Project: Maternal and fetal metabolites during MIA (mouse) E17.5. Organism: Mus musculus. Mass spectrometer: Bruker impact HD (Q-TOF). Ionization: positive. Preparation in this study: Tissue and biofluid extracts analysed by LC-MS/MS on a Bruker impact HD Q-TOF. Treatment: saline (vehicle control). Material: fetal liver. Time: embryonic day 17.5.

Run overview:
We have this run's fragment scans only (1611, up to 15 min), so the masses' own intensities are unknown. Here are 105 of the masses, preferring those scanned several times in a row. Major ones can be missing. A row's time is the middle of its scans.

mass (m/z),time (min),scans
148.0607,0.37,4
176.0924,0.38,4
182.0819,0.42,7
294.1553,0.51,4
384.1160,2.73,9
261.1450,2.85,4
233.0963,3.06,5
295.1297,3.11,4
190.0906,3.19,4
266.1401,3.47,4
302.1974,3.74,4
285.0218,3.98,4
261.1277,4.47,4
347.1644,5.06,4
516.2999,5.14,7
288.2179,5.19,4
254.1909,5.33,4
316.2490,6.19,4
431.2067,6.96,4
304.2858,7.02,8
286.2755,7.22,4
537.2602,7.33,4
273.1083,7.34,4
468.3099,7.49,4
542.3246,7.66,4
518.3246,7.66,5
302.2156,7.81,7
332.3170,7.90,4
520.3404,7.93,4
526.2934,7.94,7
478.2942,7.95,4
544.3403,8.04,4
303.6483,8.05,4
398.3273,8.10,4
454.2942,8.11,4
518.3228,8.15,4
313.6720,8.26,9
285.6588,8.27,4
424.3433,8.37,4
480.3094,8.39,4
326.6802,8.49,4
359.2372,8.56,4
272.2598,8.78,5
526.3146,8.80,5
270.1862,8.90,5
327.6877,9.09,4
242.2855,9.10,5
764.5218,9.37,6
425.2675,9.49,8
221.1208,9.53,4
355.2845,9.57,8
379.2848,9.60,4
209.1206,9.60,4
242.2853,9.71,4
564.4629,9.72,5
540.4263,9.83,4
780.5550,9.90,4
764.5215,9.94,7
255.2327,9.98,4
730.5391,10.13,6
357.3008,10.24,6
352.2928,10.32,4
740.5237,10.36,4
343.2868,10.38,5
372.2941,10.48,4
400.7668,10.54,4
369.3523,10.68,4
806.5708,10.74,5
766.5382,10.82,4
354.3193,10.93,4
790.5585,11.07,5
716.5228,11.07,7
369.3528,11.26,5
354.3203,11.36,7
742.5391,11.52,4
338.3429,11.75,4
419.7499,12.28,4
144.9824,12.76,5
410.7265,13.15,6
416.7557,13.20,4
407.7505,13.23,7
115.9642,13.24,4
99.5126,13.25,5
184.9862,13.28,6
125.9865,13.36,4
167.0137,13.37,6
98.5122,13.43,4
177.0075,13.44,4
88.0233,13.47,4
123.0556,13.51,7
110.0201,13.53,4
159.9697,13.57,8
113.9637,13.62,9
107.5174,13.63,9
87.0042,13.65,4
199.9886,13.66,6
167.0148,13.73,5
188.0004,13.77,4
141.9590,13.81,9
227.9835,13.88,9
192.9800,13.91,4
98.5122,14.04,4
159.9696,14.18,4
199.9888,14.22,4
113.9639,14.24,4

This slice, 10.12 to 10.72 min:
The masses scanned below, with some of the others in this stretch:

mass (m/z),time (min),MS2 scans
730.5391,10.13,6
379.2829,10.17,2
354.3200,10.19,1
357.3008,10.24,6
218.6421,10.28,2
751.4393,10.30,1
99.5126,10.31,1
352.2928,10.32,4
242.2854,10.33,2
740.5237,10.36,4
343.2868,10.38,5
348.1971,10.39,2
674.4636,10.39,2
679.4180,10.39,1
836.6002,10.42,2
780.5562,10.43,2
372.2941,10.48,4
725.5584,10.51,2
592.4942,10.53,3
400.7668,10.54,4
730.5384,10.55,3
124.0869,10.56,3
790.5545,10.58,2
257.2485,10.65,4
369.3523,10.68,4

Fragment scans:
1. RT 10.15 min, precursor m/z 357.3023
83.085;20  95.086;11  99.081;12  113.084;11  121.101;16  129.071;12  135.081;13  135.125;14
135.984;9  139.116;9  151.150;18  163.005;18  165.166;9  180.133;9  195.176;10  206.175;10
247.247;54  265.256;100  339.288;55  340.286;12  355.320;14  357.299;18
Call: Best ion formula, uncertain: C21H41O4+. Much of the strong signal is not assigned to this ion.

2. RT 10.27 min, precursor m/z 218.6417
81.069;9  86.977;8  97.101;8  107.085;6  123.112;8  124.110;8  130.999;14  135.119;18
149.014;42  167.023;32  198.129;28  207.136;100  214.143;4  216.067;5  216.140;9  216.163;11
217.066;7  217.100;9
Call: Unassigned.

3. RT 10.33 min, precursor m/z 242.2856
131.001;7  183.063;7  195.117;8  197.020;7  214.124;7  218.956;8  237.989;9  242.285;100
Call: Best ion formula, uncertain: C16H36N+. This scan alone may not settle the call.

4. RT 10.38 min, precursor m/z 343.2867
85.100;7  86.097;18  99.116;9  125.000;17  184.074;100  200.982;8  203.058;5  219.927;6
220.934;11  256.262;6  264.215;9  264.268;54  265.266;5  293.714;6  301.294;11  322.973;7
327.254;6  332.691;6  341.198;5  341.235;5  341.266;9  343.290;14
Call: Low-mass fragments fit 99.116 C7H15+, 86.097 C5H12N+, 85.100 C6H13+.

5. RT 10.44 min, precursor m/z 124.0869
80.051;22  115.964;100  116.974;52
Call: The ion is C6H10N3+. This scan alone may not settle the call.

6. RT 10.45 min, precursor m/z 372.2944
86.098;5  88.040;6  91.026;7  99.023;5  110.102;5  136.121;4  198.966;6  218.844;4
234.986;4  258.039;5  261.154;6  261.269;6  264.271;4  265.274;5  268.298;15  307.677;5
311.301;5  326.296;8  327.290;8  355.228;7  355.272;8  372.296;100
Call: Best ion formula, uncertain: C21H42NO2S+. This scan alone may not settle the call.

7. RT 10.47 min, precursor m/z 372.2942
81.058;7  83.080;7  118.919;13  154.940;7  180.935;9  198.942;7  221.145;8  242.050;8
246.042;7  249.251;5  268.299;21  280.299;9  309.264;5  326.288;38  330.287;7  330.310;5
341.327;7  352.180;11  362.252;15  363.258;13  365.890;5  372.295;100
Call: Best ion formula, uncertain: C21H42NO2S+. This scan alone may not settle the call.

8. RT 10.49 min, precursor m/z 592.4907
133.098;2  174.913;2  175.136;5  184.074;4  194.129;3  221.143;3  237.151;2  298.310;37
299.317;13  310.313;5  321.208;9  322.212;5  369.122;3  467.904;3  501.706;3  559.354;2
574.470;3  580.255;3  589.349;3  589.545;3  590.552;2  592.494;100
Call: Best ion formula, uncertain: C36H66NO5+. This scan alone may not settle the call.
Peak assignments:
- 592.494 precursor
- 310.313 C20H40NO+
- 298.310 C19H40NO+

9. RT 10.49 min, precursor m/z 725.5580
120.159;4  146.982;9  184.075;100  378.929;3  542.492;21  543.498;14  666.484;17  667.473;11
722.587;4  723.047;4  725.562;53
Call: Likely formula C41H77N2O6P ([M+H]+, ion C41H78N2O6P+). Class: Sphingolipids.
Peak assignments:
- 725.562 precursor
- 666.484 C38H69NO6P+ (C3H9N lost)
- 542.492 C36H64NO2+

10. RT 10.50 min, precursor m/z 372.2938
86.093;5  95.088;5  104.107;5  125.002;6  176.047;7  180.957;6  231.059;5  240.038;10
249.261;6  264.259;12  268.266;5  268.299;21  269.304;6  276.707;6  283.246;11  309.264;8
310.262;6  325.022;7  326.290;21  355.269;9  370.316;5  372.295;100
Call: Best ion formula, uncertain: C21H42NO2S+.

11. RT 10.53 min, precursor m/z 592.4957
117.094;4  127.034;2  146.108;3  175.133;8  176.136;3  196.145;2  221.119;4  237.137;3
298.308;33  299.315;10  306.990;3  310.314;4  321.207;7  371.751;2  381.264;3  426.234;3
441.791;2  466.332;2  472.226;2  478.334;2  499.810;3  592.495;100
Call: Best ion formula, uncertain: C36H66NO5+. This scan alone may not settle the call.
Peak assignments:
- 592.495 precursor
- 381.264 C22H37O5+
- 321.207 C19H29O4+
- 298.308 C19H40NO+
- 221.119 C13H17O3+
- 175.133 C9H19O3+

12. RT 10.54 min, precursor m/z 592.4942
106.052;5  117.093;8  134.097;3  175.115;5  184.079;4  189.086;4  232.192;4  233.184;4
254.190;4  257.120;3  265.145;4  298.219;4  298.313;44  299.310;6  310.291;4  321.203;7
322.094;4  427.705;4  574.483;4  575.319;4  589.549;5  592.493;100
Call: Best ion formula, uncertain: C36H66NO5+.

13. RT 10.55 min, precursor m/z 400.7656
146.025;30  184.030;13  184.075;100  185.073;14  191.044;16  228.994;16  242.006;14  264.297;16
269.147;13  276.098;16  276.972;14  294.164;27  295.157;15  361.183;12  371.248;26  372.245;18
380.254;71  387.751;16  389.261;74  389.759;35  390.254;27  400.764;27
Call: No annotation.

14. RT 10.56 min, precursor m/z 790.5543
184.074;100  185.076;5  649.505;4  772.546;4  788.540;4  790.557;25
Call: Likely formula C42H80NO10P ([M+H]+, ion C42H81NO10P+). Class: Glycerophospholipids.
Peak assignments:
- 790.557 precursor
- 184.074 C5H15NO4P+

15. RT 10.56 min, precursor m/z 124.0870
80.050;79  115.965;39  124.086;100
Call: Likely formula C6H9N3 ([M+H]+, ion C6H10N3+).
Peak assignments:
- 124.086 precursor
- 80.050 C5H6N+ (CH4N2 lost)
Possible structures for C6H9N3 [M+H]+ (probability):
- benzene-1,3,5-triamine, Nc1cc(N)cc(N)c1 14%
- benzene-1,2,4-triamine, Nc1ccc(N)c(N)c1 6%
- benzene-1,2,3-triamine, Nc1cccc(N)c1N 4%
- other 76%

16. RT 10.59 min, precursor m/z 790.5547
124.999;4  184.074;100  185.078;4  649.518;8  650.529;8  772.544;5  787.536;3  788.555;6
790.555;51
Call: Likely formula C42H80NO10P ([M+H]+, ion C42H81NO10P+). Class: Glycerophospholipids.
Peak assignments:
- 790.555 precursor
- 772.544 C42H79NO9P+ (H2O lost)
- 650.529 C39H73NO4P+
- 649.518 C36H74O7P+
- 184.074 C5H15NO4P+

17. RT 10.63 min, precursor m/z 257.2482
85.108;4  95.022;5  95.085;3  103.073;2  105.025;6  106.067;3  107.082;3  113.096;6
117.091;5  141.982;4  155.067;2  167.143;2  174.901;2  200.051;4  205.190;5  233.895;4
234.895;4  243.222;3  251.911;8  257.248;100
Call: The ion is C16H33O2+. This scan alone may not settle the call.

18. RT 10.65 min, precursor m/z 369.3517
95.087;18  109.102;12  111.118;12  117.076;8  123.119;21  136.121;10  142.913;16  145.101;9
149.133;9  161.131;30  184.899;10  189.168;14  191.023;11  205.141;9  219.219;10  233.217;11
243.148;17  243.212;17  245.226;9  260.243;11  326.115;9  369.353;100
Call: Best ion formula, uncertain: C27H45+.

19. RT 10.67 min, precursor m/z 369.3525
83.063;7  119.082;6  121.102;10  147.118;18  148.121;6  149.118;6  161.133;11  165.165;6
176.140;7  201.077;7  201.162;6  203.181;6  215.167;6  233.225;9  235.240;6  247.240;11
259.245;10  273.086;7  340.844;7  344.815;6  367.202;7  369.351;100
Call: The ion is C27H45+. This scan alone may not settle the call.

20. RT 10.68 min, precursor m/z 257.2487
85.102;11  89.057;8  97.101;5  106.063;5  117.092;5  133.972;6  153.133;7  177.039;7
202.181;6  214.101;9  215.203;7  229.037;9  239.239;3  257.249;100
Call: Likely formula C16H32O2 ([M+H]+, ion C16H33O2+).

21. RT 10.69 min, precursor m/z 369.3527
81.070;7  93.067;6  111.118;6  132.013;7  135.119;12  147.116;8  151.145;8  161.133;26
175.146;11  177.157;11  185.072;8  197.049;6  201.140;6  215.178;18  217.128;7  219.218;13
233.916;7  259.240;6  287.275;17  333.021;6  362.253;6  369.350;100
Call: The ion is C27H45+.

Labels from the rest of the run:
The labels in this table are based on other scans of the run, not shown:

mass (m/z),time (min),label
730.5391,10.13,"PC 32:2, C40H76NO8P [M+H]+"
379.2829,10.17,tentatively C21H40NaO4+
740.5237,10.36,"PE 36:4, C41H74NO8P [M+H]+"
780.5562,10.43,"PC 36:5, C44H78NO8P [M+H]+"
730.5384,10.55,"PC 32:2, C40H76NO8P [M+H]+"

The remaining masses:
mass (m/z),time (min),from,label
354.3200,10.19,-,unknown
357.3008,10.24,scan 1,tentatively C21H41O4+ (the spectrum may be mixed)
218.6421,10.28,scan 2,unknown
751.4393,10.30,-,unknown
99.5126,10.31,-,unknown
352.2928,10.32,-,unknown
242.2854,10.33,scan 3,tentatively C16H36N+
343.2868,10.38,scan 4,unknown
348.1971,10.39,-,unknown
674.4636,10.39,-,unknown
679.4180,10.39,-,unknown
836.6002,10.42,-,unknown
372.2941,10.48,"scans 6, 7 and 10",tentatively C21H42NO2S+
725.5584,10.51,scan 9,probably C41H77N2O6P [M+H]+
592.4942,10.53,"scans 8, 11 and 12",tentatively C36H66NO5+
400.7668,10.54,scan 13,unknown
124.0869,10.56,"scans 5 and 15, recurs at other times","probably C6H9N3 [M+H]+ (perhaps background, or a peak's tail)"
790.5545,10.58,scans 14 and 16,probably C42H80NO10P [M+H]+
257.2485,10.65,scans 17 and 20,probably C16H32O2 [M+H]+
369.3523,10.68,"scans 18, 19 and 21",tentatively C27H45+